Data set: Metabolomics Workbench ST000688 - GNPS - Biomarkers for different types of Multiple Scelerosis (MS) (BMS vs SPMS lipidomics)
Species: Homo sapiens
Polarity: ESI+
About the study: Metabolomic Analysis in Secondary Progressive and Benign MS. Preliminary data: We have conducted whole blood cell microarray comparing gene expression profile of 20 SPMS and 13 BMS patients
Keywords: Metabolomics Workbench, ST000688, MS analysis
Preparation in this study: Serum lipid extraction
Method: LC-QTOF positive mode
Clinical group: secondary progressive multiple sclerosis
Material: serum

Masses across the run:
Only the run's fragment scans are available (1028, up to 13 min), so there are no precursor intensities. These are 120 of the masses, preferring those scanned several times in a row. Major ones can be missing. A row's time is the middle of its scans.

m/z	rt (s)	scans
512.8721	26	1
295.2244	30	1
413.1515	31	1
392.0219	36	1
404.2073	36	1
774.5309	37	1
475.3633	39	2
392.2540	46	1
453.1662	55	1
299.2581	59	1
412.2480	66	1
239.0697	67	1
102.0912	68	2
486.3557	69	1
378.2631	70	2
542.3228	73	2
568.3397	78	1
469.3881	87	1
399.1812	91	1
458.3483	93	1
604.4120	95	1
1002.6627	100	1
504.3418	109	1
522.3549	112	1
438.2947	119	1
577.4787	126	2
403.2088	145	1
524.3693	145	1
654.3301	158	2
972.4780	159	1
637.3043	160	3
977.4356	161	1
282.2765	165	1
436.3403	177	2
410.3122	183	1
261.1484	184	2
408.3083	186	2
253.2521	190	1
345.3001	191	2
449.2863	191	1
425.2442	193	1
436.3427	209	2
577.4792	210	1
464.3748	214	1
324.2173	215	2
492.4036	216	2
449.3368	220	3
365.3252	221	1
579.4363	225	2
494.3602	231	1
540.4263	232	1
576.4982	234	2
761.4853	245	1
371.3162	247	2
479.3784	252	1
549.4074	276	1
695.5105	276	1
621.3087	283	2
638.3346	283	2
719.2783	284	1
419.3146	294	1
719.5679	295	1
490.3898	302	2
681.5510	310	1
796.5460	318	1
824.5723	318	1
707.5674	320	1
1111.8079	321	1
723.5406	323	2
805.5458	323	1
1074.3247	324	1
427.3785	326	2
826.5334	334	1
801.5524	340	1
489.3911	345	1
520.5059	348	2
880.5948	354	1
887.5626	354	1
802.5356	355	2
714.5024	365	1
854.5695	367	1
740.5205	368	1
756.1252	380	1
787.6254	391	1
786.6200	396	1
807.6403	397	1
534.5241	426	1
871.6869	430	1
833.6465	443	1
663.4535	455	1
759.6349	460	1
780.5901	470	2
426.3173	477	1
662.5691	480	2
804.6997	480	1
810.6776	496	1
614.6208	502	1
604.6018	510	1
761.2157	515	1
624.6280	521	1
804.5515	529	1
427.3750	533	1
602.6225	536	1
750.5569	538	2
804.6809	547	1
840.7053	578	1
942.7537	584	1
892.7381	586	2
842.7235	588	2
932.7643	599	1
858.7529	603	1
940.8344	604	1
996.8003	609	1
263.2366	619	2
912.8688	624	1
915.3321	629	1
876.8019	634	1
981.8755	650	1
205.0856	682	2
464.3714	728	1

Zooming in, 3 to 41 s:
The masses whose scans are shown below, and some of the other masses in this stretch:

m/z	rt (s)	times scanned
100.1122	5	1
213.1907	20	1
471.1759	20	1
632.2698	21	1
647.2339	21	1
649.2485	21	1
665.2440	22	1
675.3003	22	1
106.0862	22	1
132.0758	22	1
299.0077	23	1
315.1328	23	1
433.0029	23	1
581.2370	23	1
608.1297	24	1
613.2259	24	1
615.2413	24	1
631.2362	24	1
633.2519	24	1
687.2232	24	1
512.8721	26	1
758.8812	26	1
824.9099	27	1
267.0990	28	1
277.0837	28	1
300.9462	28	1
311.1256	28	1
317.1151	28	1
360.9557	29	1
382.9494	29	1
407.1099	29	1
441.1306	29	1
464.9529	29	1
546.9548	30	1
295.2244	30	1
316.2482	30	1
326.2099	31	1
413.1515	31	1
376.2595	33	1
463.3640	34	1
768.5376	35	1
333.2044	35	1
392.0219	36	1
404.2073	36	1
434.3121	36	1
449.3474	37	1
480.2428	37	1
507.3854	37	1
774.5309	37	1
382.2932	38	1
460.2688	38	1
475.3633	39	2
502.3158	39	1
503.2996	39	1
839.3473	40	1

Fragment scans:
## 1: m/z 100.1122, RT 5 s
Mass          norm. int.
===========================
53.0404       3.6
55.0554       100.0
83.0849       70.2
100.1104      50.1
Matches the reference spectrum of Cyclohexylamine. Formula C6H13N, ion [M+H]+, structure NC1CCCCC1. Compound class: Organonitrogen compounds.
Assigned peaks: 83.0849: C6H11+

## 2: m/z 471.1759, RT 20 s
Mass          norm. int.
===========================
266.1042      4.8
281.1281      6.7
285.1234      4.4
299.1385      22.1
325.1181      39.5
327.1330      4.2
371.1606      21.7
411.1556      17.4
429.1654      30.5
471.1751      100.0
Mass differences fit C2H2O to 429.1654, C2H4O2 to 411.1556, C6H10O4 to 325.1181. Ranked ion formulas (unconfirmed): C24H27N2O8+, score 0.46. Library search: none.

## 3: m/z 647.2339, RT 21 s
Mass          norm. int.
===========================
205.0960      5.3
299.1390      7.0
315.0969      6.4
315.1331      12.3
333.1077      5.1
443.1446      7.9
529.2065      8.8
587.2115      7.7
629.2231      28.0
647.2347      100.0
Mass differences fit H2O to 629.2231, C2H4O2 to 587.2115. Ranked ion formulas (unconfirmed): C33H35N4O10+, score 0.21. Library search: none.

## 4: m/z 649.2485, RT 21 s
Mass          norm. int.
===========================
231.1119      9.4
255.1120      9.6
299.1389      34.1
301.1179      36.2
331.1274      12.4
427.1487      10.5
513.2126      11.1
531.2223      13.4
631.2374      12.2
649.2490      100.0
C33H37N4O10+; most likely C33H36N4O10 as [M+H]+. No structure assigned. (p = 0.93). Class: Tetrapyrroles and derivatives.
Assigned peaks: 231.1119: C13H15N2O2+; 255.1120: C15H15N2O2+; 299.1389: C17H19N2O3+; 301.1179: C16H17N2O4+; 331.1274: C17H19N2O5+; 631.2374: C33H35N4O9+; 649.2490: C33H37N4O10+ (precursor)

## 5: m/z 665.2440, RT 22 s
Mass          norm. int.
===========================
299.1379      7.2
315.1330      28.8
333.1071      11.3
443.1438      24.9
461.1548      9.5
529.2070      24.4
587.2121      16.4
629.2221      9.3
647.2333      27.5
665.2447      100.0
Mass differences fit H2O to 647.2333, 2 H2O to 629.2221. Ranked ion formulas (unconfirmed): C33H37N4O11+, score 0.15. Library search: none.

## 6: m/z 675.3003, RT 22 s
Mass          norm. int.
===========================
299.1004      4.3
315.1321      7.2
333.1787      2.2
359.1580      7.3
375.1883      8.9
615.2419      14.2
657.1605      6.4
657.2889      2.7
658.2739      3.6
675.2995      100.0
Mass differences fit NH3 to 658.2739, H2O to 657.2889. Ranked ion formulas (unconfirmed): C36H43N4O9+, score 0.15; C30H47N2O15+, score 0.12. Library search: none.

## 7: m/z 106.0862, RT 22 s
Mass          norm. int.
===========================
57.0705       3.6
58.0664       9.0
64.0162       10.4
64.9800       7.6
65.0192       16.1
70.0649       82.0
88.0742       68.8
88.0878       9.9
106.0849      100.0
Mass differences fit 2 H2O to 70.0649. No confident formula. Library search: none.

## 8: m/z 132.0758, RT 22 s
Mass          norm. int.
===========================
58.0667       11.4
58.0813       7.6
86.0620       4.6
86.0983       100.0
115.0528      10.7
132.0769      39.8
Ion formula probably C4H10N3O2+. This scan alone may not settle the call.

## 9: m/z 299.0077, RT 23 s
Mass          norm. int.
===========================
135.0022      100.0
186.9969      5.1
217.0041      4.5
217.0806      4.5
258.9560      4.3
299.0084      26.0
No confident formula. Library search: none.

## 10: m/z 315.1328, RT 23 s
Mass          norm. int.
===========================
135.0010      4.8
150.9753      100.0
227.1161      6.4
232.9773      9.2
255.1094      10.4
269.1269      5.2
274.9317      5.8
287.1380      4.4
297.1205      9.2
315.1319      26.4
Ion formula probably C17H19N2O4+. This scan alone may not settle the call. Much of the strong signal is not assigned to this ion.

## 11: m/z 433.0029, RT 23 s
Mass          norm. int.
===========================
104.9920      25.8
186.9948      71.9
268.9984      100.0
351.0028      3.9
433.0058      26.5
Likely salt cluster ion: C10H15O10Na6+. (p = 0.83)

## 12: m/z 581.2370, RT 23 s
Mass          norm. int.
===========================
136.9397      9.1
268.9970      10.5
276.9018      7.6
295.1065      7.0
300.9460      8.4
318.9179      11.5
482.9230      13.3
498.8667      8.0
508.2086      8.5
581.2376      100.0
Ion formula probably C33H33N4O6+. This scan alone may not settle the call.

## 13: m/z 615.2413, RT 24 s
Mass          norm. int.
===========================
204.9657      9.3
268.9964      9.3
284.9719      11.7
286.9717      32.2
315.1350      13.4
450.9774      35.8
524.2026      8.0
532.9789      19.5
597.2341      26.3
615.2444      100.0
C33H35N4O8+; most likely C33H34N4O8 as [M+H]+. No structure assigned.

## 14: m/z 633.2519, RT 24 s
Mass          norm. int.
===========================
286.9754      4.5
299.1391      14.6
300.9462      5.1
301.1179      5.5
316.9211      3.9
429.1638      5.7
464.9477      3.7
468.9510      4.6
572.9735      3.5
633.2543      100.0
Ion formula probably C33H37N4O9+. The call may need more than this one scan.

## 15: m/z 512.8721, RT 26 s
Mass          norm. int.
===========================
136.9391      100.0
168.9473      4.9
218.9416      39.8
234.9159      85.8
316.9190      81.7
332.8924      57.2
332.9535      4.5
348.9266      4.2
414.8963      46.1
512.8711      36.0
Likely inorganic or metal-containing ion. (p = 0.80)

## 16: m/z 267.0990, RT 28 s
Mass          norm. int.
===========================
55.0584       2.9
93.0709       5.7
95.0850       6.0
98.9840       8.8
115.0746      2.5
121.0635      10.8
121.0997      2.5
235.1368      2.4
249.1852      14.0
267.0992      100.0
By mass alone: 95.0850 C7H11+, 93.0709 C7H9+. No confident formula. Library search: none.

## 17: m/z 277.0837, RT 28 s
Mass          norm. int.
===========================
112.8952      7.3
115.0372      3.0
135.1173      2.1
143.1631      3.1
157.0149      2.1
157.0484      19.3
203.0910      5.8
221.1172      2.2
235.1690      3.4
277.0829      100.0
By mass alone: 135.1173 C10H15+. No confident formula. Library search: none.

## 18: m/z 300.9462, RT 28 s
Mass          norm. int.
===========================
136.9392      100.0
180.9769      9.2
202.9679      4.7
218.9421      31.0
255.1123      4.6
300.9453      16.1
Likely inorganic or metal-containing ion. (p = 0.80)

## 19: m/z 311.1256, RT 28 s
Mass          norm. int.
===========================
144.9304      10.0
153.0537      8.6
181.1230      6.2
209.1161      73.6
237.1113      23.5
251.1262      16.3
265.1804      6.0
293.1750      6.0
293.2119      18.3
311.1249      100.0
Ion formula probably C19H19O4+. The call may need more than this one scan.

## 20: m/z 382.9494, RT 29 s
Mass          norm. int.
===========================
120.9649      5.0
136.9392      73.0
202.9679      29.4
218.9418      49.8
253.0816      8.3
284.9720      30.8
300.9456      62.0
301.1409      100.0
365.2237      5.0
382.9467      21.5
Likely inorganic or metal-containing ion. (p = 0.80)

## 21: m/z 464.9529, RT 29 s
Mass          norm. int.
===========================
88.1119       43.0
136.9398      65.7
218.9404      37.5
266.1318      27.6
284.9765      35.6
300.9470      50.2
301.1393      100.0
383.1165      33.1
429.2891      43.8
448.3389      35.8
Likely inorganic or metal-containing ion. This scan alone may not settle the call. (p = 0.76)

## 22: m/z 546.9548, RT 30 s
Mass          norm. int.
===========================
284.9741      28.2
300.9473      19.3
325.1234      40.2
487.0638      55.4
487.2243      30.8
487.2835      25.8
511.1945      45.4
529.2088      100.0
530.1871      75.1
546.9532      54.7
Likely inorganic or metal-containing ion. This scan alone may not settle the call. (p = 0.74)

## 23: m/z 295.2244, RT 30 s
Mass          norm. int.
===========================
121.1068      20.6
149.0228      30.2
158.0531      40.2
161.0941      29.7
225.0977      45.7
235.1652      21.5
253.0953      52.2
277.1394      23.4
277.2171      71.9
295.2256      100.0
Composition C18H31O3+; not identified further. This scan alone may not settle the call.

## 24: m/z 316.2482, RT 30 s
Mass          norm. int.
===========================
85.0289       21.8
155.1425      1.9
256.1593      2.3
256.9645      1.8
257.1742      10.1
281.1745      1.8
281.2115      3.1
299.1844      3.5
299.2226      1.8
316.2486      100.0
Composition C17H34NO4+; not identified further. (p = 1.00). Class: Fatty Acyls.
Assigned peaks: 85.0289: C4H5O2+; 155.1425: C10H19O+; 257.1742: C14H25O4+; 281.2115: C17H29O3+; 299.2226: C17H31O4+; 316.2486: C17H34NO4+ (precursor)

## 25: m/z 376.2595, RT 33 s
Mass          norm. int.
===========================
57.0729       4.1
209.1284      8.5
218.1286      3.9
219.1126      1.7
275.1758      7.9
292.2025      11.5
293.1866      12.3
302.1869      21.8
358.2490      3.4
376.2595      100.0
Composition C21H34N3O3+; not identified further. (p = 0.94). Class: Benzene and substituted derivatives.
Assigned peaks: 209.1284: C11H17N2O2+; 218.1286: C12H16N3O+; 219.1126: C12H15N2O2+; 275.1758: C16H23N2O2+; 292.2025: C16H26N3O2+; 293.1866: C16H25N2O3+; 302.1869: C17H24N3O2+; 358.2490: C21H32N3O2+; 376.2595: C21H34N3O3+ (precursor)

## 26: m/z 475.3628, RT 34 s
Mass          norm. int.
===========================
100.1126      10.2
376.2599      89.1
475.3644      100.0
By mass alone: 100.1126 C6H14N+. Ranked ion formulas (unconfirmed): C27H47N4O3+, score 0.09. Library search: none.

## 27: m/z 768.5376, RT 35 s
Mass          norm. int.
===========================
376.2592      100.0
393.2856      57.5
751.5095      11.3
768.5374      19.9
[2M+NH4]+ of C21H33N3O3; best candidate, uncertain: CC(C)(C)C(=O)Nc1cc(NC(=O)C(C)(C)C)cc(NC(=O)C(C)(C)C)c1. (p = 0.65). Class: Benzene and substituted derivatives. Another ion of the same compound would help confirm this.
Assigned peaks: 376.2592: C21H34N3O3+; 393.2856: C21H37N4O3+; 751.5095: C42H67N6O6+; 768.5374: C42H70N7O6+ (precursor)

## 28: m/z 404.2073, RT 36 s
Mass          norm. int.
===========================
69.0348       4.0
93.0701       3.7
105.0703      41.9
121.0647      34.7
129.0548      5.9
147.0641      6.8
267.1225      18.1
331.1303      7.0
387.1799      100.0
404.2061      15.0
C22H30NO6+; most likely C22H26O6 as [M+NH4]+. No structure assigned. (p = 0.99).
Candidates for C22H26O6 [M+NH4]+, with the chance of each: Cc1ccc(C2OC3COC(c4ccc(C)cc4)OC3C(C(O)CO)O2)cc1 (0.47); Cc1cccc(C2OC3COC(c4cccc(C)c4)OC3C(C(O)CO)O2)c1 (0.06); Cc1ccccc1C1OC2COC(c3ccccc3C)OC2C(C(O)CO)O1 (0.05); Cc1ccc(C2OCC(C3OC(c4ccc(C)cc4)OC3C(O)CO)O2)cc1 (0.04); other (0.38)
Assigned peaks: 105.0703: C8H9+; 121.0647: C8H9O+; 129.0548: C6H9O3+; 147.0641: C6H11O4+; 267.1225: C14H19O5+; 387.1799: C22H27O6+; 404.2061: C22H30NO6+ (precursor)

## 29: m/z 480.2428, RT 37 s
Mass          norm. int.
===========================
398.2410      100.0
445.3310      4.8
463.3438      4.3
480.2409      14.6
Ranked ion formulas (unconfirmed): C21H38NO11+, score 0.30. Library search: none.

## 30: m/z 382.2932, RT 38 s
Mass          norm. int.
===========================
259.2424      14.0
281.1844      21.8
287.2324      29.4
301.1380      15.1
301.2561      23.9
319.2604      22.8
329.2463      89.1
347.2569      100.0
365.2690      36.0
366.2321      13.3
Ion formula probably C22H40NO4+. (p = 0.80).
Assigned peaks: 259.2424: C19H31+; 329.2463: C22H33O2+; 347.2569: C22H35O3+; 365.2690: C22H37O4+

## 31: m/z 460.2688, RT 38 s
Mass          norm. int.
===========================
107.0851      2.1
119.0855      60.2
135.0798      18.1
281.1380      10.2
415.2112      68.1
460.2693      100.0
Ion formula probably C26H38NO6+. (p = 0.59).
Assigned peaks: 119.0855: C9H11+; 135.0798: C9H11O+; 281.1380: C15H21O5+; 415.2112: C24H31O6+; 460.2693: C26H38NO6+ (precursor)

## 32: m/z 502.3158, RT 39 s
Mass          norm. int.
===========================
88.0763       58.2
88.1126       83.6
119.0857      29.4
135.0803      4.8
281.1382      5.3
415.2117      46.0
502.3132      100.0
Ranked ion formulas (unconfirmed): C29H44NO6+, score 0.65. Assuming C29H44NO6+: assigned ions: 415.2117 C24H31O6+, 281.1382 C15H21O5+, 135.0803 C9H11O+, 119.0857 C9H11+. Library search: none.

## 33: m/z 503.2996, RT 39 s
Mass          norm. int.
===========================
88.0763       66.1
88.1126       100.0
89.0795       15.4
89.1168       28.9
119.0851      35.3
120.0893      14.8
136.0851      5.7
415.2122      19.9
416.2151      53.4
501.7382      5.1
By mass alone: 119.0851 C9H11+, 88.1126 C5H14N+, 88.0763 C4H10NO+. No confident formula. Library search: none.

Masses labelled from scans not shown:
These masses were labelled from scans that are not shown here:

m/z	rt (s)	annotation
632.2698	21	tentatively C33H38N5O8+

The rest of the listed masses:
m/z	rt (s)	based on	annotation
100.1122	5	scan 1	putatively Cyclohexylamine, C6H13N [M+H]+, usually a lab contaminant
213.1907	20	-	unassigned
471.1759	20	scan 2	unassigned
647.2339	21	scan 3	unassigned
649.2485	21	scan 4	probably C33H36N4O10 [M+H]+
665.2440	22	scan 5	unassigned
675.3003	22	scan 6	unassigned
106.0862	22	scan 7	unassigned
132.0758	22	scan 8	tentatively C4H10N3O2+
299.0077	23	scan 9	unassigned
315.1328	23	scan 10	tentatively C17H19N2O4+ (the spectrum may be mixed)
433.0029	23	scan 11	probably a salt cluster ion
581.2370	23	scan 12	tentatively C33H33N4O6+
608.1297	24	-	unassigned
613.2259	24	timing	probably [M+H-2H2O]+ of the molecule that gives 649.2485 (C33H36N4O10)
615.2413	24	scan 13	probably C33H34N4O8 [M+H]+
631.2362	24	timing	probably [M+H-H2O]+ of the molecule that gives 649.2485 (C33H36N4O10)
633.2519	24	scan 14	tentatively C33H37N4O9+
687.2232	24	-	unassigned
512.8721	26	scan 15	probably an inorganic or metal-containing ion
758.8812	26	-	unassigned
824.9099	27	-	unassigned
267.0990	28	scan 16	unassigned
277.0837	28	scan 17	unassigned
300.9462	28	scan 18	probably an inorganic or metal-containing ion
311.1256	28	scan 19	tentatively C19H19O4+
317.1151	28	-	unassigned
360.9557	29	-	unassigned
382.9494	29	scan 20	probably an inorganic or metal-containing ion
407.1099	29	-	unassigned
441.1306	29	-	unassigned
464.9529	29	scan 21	probably an inorganic or metal-containing ion
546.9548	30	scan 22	probably an inorganic or metal-containing ion
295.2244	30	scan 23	probably C18H31O3+
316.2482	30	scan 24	C17H34NO4+
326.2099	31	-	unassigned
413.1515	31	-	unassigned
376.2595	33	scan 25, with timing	probably [M+H]+ of the molecule that gives 768.5376 (C21H33N3O3), usually a lab contaminant
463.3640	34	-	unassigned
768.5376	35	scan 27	tentatively CC(C)(C)C(=O)Nc1cc(NC(=O)C(C)(C)C)cc(NC(=O)C(C)(C)C)c1, C21H33N3O3 [2M+NH4]+, usually a lab contaminant
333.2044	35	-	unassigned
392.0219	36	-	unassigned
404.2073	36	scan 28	probably C22H26O6 [M+NH4]+
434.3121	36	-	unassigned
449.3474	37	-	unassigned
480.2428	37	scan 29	unassigned
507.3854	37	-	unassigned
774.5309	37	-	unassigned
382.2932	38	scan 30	tentatively C22H40NO4+
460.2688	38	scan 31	tentatively C26H38NO6+
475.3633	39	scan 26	unassigned
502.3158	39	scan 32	unassigned
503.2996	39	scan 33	unassigned
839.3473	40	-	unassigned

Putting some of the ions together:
- At 21 s, 3 masses probably come from one molecule, C33H36N4O10: 649.2485 [M+H]+, 631.2362 [M+H-H2O]+ and 613.2259 [M+H-2H2O]+.
- At 35 s, 2 masses probably come from one molecule, tentatively CC(C)(C)C(=O)Nc1cc(NC(=O)C(C)(C)C)cc(NC(=O)C(C)(C)C)c1 (C21H33N3O3), usually a lab contaminant: 768.5376 [2M+NH4]+ and 376.2595 [M+H]+.